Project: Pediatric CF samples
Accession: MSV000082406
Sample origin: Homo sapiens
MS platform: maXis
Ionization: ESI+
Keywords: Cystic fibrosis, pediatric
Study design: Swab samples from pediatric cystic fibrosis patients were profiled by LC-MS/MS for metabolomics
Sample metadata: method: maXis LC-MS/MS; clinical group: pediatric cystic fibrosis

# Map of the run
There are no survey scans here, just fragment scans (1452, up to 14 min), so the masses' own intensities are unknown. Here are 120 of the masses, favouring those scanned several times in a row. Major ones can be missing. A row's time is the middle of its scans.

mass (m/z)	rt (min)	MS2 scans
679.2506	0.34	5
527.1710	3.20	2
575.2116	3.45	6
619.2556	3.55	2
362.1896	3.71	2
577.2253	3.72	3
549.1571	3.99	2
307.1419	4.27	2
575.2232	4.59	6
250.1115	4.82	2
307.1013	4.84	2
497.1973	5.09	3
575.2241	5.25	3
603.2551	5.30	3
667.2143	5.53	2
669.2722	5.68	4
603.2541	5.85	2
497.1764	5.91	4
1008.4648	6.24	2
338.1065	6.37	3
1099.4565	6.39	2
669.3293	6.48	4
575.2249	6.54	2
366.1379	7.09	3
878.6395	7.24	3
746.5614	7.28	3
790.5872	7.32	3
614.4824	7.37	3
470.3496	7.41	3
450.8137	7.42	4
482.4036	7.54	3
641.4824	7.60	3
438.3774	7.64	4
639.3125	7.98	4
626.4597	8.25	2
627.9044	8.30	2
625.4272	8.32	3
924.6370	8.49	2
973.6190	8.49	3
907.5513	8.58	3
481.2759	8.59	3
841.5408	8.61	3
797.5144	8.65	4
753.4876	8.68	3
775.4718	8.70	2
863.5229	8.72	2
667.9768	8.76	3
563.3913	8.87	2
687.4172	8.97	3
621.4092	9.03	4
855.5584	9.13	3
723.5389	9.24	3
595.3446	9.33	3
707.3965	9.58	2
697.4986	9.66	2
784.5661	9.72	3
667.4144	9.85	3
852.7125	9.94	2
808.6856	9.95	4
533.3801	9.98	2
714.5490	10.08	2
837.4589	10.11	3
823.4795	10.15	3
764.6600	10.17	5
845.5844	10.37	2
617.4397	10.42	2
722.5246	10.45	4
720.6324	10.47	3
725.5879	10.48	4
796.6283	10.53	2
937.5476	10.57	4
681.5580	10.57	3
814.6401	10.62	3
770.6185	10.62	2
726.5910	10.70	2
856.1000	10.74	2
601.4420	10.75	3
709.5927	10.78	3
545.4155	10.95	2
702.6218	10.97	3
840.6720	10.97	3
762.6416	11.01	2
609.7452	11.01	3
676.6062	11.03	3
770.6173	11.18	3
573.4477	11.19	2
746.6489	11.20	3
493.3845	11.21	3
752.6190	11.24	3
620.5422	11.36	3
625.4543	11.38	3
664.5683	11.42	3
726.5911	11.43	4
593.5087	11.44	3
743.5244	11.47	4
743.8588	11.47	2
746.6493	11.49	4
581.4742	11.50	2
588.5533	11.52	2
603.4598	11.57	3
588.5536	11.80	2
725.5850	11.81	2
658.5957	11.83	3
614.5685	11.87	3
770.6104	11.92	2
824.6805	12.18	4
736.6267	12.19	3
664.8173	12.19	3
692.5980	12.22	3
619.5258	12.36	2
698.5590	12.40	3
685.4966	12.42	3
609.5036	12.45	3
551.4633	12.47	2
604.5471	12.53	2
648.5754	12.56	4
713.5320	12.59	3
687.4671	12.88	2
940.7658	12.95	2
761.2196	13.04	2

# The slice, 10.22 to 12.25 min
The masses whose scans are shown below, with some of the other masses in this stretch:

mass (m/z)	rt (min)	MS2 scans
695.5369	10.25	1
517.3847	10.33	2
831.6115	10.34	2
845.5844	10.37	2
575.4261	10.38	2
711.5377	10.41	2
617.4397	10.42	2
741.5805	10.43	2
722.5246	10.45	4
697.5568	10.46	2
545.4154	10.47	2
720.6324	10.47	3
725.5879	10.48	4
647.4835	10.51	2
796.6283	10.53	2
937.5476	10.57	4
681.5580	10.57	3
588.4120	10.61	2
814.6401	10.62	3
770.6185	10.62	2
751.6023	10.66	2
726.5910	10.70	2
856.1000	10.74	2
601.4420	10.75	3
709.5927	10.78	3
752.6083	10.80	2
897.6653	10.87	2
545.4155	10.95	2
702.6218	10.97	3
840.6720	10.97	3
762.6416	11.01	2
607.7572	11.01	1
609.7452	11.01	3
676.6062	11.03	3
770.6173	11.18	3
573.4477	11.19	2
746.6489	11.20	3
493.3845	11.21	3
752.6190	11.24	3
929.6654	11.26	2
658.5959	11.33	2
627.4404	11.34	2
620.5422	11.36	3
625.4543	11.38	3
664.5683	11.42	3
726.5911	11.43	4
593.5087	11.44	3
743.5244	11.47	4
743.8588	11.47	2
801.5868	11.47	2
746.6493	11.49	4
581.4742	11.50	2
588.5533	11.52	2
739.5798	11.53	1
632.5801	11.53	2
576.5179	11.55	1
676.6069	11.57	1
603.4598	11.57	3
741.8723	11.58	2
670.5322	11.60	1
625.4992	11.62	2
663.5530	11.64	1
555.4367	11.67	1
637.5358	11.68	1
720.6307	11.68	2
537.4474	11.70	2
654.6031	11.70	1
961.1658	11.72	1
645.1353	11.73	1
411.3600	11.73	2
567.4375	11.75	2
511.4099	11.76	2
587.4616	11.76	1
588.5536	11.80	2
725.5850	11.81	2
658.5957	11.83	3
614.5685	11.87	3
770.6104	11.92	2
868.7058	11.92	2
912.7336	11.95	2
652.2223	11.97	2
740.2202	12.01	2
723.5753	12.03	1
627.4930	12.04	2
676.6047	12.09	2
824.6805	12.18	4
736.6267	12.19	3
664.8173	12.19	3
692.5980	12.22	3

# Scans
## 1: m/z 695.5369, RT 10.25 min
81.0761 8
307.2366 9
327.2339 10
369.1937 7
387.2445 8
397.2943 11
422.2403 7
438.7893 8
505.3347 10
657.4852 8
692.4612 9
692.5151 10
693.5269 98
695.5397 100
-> No annotation.

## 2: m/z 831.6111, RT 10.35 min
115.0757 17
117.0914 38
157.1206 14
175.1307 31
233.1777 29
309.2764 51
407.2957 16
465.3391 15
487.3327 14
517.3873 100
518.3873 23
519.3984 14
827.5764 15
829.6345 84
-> Fragments with one fitting formula: 117.0914 C6H13O2+, 115.0757 C6H11O2+.

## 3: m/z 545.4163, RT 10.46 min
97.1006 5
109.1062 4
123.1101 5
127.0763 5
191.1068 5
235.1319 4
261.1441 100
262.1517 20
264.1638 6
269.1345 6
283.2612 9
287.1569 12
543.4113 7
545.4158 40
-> Tentative composition C32H58NaO5+. This scan alone may not settle the call. (p = 0.78).
Peak assignments:
  97.1006 C7H13+
  191.1068 C12H15O2+
  235.1319 C14H19O3+
  261.1441 C14H22NaO3+
  269.1345 C12H22NaO5+
  283.2612 C18H35O2+

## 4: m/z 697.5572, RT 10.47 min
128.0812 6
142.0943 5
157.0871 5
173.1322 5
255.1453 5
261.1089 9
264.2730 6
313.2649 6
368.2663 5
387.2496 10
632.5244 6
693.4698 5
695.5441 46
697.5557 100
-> Fragments with one fitting formula: 173.1322 C13H17+, 128.0812 C5H10N3O+.

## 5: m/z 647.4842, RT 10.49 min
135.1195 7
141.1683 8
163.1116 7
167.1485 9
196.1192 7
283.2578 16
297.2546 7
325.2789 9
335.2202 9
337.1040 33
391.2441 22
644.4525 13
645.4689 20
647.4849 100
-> Tentative composition C37H68NaO7+.

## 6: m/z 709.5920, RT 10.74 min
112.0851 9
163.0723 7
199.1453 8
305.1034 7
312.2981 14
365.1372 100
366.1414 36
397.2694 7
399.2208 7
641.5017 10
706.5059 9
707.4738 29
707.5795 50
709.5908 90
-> Not annotated.

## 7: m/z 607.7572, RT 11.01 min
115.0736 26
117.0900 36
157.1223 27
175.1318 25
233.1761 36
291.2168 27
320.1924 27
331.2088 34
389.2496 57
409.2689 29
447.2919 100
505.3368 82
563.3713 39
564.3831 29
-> Fragments with one fitting formula: 157.1223 C9H17O2+.

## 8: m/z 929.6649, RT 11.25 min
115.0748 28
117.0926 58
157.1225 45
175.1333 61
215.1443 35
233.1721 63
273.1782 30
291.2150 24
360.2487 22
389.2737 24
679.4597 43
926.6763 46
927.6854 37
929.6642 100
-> Fragments with one fitting formula: 157.1225 C9H17O2+.

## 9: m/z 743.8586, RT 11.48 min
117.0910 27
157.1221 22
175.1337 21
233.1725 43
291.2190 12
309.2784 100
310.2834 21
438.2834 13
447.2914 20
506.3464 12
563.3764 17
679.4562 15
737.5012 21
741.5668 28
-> Fragments with one fitting formula: 157.1221 C9H17O2+, 117.0910 C6H13O2+.

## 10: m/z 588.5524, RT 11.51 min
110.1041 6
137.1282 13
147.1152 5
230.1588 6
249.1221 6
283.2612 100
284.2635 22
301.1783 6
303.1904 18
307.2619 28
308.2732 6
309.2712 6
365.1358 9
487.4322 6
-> Likely formula C35H70O5 ([M+NH4]+, ion C35H74NO5+). This scan alone may not settle the call. (p = 0.83).
Structure candidates for C35H70O5 [M+NH4]+, most likely first:
  2-[2-(2-tridecoxyethoxy)ethoxy]ethyl hexadecanoate, CCCCCCCCCCCCCCCC(=O)OCCOCCOCCOCCCCCCCCCCCCC (0.42)
  none of these (0.58)
Peak assignments:
  283.2612 C18H35O2+
  307.2619 C20H35O2+
  487.4322 C29H59O5+

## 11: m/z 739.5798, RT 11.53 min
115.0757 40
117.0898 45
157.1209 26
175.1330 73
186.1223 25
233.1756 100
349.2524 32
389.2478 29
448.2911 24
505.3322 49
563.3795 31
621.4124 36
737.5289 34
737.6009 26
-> Fragments with one fitting formula: 115.0757 C6H11O2+.

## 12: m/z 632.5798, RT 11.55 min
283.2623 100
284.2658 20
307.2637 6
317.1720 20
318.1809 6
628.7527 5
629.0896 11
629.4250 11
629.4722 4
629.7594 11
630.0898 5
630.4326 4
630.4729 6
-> Tentative composition C37H78NO6+. (p = 0.62).
Structure candidates for C37H74O6 [M+NH4]+, most likely first:
  CCCCCCCCCCCCCCCC(=O)OCCOCCOCCOCCOCCCCCCCCCCCCC (0.49)
  none of these (0.51)
Peak assignments:
  283.2623 C18H35O2+
  307.2637 C20H35O2+

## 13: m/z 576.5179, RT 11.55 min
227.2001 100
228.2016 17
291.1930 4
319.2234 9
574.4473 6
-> Tentatively 2-[2-[2-(2-tridecoxyethoxy)ethoxy]ethoxy]ethyl dodecanoate, CCCCCCCCCCCCCOCCOCCOCCOCCOC(=O)CCCCCCCCCCC or a related isomer (C33H66O6, [M+NH4]+). (p = 0.50). Class: Fatty Acyls. This scan alone may not settle the call.
Peak assignments:
  227.2001 C14H27O2+

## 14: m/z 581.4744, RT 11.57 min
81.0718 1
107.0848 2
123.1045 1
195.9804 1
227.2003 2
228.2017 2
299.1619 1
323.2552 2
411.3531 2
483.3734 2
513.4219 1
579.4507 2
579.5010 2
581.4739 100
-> Elutes with scan 13, and together they fit one molecule, C33H66O6, as [M+NH4]+ there and [M+Na]+ here. The ion is then C33H66NaO6+.

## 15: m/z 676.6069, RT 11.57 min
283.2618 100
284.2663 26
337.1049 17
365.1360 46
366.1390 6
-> Likely CCCCCCCCCCCCCCCC(=O)OCCOCCOCCOCCOCCOCCCCCCCCCCCCC or a close isomer (C39H78O7, [M+NH4]+). (p = 0.72).
Peak assignments:
  283.2618 C18H35O2+

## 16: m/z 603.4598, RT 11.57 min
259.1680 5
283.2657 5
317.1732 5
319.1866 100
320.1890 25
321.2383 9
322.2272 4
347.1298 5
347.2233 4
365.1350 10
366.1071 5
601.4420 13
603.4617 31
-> Tentative composition C35H64NaO6+. (p = 0.56).
Structure candidates for C35H64O6 [M+Na]+, most likely first:
  Longifolicin, CCCCCCCCCCCCCCC(O)C1CCC(C(O)CCC(O)CCCCCCCC2=CC(C)OC2=O)O1 (0.04)
  Murisolin, CCCCCCCCCCCCC(O)C1CCC(C(O)CCCCCCCCCCC(O)CC2=CC(C)OC2=O)O1 (0.04)
  Corossoline, CCCCCCCCCCCCC(O)C1CCC(C(O)CCCCC(O)CCCCCCCC2=CC(C)OC2=O)O1 (0.03)
  none of these (0.89)
Peak assignments:
  259.1680 C17H23O2+
  319.1866 C17H28NaO4+
  321.2383 C18H34NaO3+
  603.4617 C35H64NaO6+ (precursor)

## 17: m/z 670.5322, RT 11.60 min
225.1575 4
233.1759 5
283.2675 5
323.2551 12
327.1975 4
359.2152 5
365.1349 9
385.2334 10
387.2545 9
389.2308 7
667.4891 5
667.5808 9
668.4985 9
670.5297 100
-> No confident match or formula.

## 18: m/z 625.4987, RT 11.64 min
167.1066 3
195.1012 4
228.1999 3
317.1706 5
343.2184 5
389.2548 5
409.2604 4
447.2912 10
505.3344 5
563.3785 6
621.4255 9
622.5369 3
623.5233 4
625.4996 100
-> Tentative composition C35H70NaO7+. This ion alone may not settle the call.

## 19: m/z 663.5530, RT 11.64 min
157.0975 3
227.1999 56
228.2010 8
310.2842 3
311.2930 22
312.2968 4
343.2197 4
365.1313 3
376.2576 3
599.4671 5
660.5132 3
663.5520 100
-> Tentative composition C41H75O6+. (p = 0.76).
Peak assignments:
  227.1999 C14H27O2+
  311.2930 C20H39O2+
  663.5520 C41H75O6+ (precursor)

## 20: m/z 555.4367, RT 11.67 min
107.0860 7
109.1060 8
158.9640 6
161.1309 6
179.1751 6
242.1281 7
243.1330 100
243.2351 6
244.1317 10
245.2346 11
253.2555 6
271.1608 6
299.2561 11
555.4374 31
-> Tentative composition C31H59N2O6+. This scan alone may not settle the call. (p = 0.68).
Structure candidates for C31H58N2O6 [M+H]+, most likely first:
  CCCCCCCCCCCCCCCC(=O)NC(CCC(=O)NCCCCCC(=O)O)C(=O)OC(C)(C)C (0.13)
  CCCCCCCCCCCCCCCC(=O)NC(CCC(=O)NC(CCCC)C(=O)O)C(=O)OC(C)(C)C (0.11)
  none of these (0.76)
Peak assignments:
  107.0860 C8H11+
  243.1330 C11H19N2O4+
  244.1317 C15H18NO2+
  299.2561 C18H35O3+

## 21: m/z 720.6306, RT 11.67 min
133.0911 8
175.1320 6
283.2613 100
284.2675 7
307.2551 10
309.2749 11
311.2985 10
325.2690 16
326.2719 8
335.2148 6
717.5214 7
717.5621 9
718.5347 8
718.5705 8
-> Tentative composition C41H86NO8+. This scan alone may not settle the call. (p = 0.64).
Structure candidates for C41H82O8 [M+NH4]+, most likely first:
  CCCCCCCCCCCCCCCC(=O)OCCOCCOCCOCCOCCOCCOCCCCCCCCCCCCC (0.34)
  none of these (0.66)
Peak assignments:
  175.1320 C9H19O3+
  283.2613 C18H35O2+

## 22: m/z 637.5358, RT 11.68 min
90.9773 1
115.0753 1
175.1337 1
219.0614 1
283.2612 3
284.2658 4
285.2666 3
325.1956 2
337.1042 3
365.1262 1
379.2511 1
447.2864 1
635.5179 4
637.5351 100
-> The ion is C37H74NaO6+. This ion alone may not settle the call.

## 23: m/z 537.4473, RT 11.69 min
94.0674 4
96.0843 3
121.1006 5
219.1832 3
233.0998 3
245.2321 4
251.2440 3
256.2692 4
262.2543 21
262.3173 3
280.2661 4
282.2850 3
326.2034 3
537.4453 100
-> Tentative composition C31H62NaO5+. This ion alone may not settle the call.

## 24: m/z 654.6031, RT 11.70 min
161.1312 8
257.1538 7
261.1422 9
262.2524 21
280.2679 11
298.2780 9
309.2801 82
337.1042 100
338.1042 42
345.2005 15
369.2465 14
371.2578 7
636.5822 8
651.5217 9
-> Tentative composition C40H80NO5+. This scan alone may not settle the call.

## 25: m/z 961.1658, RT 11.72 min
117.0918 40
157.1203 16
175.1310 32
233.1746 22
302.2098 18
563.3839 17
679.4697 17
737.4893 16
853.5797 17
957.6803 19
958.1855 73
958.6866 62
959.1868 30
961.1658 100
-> No annotation.

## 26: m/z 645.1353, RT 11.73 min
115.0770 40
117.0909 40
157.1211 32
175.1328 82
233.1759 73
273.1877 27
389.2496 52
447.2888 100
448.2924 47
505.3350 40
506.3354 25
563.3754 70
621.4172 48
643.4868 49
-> Fragments with one fitting formula: 117.0909 C6H13O2+.

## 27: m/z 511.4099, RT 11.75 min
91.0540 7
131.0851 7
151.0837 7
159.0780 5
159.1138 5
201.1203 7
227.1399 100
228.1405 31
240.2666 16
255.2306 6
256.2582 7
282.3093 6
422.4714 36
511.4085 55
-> Fragments with one fitting formula: 131.0851 C10H11+, 91.0540 C7H7+.

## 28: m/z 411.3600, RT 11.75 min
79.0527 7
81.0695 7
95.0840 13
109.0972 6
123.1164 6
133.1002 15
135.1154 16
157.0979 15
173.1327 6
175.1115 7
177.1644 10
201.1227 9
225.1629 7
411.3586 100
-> The ion is C29H47O+. This scan alone may not settle the call.

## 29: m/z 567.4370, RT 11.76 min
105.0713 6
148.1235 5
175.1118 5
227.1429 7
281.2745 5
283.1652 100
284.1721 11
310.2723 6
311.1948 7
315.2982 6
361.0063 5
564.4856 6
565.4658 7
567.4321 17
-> Tentative composition C37H59O4+. This scan alone may not settle the call. Some main peaks are unassigned, so the spectrum may be mixed.

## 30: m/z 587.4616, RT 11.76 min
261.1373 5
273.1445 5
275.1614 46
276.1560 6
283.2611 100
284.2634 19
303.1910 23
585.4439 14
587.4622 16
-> Tentative composition C37H63O5+. This scan alone may not settle the call.

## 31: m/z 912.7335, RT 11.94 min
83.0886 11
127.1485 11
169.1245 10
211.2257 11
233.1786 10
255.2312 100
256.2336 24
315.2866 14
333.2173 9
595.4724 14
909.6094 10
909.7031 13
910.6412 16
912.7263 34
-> Fragments with one fitting formula: 127.1485 C9H19+.

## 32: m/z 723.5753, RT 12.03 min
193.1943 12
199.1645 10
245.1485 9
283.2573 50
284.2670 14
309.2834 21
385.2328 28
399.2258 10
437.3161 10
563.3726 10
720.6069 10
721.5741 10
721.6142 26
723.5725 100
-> Unknown.

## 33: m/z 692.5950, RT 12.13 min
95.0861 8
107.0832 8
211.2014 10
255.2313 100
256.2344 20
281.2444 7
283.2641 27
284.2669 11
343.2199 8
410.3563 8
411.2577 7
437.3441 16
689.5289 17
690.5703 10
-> Unassigned.

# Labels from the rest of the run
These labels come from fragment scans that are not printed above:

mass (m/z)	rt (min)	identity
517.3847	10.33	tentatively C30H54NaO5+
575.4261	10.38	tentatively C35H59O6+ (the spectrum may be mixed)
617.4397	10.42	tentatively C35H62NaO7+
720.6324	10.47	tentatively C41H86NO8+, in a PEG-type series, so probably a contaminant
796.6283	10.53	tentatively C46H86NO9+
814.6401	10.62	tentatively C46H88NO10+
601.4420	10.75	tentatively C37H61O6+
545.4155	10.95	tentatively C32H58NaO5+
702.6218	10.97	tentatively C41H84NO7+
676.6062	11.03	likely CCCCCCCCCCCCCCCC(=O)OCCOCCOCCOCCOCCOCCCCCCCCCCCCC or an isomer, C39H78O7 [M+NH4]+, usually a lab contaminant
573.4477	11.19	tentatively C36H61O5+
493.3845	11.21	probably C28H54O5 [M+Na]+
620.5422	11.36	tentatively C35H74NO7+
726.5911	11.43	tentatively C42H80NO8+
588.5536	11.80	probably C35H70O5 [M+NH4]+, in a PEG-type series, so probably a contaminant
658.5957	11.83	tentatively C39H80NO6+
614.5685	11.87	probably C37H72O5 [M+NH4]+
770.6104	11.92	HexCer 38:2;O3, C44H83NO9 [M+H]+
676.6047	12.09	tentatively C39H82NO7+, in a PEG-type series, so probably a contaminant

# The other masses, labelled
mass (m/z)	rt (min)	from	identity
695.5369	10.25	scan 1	unassigned
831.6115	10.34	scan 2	unassigned
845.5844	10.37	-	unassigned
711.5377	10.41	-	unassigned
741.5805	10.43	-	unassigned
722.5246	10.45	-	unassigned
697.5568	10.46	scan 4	unassigned
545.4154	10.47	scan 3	tentatively C32H58NaO5+
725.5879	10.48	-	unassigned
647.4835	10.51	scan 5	tentatively C37H68NaO7+
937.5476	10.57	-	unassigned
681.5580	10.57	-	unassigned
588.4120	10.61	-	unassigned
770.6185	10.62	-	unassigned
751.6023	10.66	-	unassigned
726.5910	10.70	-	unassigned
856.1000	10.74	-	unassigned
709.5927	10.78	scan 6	unassigned
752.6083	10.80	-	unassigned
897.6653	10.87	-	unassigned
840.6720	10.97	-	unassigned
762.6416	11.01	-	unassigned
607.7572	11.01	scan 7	unassigned
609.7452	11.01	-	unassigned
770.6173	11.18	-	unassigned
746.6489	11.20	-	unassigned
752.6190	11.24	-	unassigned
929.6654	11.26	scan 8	unassigned
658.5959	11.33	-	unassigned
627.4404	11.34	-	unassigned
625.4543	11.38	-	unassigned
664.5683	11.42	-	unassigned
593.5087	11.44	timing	probably [M+Na]+ of the molecule that gives 588.5533 (C35H70O5), in a PEG-type series, so probably a contaminant
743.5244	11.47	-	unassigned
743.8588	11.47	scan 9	unassigned
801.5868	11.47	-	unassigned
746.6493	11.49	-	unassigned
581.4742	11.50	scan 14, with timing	probably [M+Na]+ of the molecule that gives 576.5179 (C33H66O6), usually a lab contaminant
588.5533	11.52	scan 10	probably C35H70O5 [M+NH4]+, in a PEG-type series, so probably a contaminant
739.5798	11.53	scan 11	unassigned
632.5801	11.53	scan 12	tentatively C37H78NO6+, in a PEG-type series, so probably a contaminant
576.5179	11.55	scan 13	tentatively 2-[2-[2-(2-tridecoxyethoxy)ethoxy]ethoxy]ethyl dodecanoate or an isomer, C33H66O6 [M+NH4]+, usually a lab contaminant
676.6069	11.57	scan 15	likely CCCCCCCCCCCCCCCC(=O)OCCOCCOCCOCCOCCOCCCCCCCCCCCCC or an isomer, C39H78O7 [M+NH4]+, usually a lab contaminant
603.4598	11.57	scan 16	tentatively C35H64NaO6+
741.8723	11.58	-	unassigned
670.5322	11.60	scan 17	unassigned
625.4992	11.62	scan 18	tentatively C35H70NaO7+, in a PEG-type series, so probably a contaminant
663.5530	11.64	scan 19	tentatively C41H75O6+
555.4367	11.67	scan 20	tentatively C31H59N2O6+
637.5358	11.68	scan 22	probably C37H74NaO6+
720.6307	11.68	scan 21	tentatively C41H86NO8+, in a PEG-type series, so probably a contaminant
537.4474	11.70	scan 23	tentatively C31H62NaO5+, in a PEG-type series, so probably a contaminant
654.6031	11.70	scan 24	tentatively C40H80NO5+
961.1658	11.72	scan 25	unassigned
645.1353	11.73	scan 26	unassigned
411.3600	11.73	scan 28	probably C29H47O+
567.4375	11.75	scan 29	tentatively C37H59O4+ (the spectrum may be mixed)
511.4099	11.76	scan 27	unassigned
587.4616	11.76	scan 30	tentatively C37H63O5+
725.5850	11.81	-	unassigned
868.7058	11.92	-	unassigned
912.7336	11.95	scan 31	unassigned
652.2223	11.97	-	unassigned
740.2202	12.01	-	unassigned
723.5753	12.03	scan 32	unassigned
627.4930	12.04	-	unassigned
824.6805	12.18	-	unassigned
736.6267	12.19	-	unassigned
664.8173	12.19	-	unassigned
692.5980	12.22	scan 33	unassigned

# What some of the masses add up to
- At 11.52 min, 2 masses probably come from one molecule, C35H70O5, in a PEG-type series, so probably a contaminant: 588.5533 [M+NH4]+ and 593.5087 [M+Na]+.
- At 11.55 min, 2 masses probably come from one molecule, tentatively 2-[2-[2-(2-tridecoxyethoxy)ethoxy]ethoxy]ethyl dodecanoate or an isomer (C33H66O6), usually a lab contaminant: 576.5179 [M+NH4]+ and 581.4742 [M+Na]+.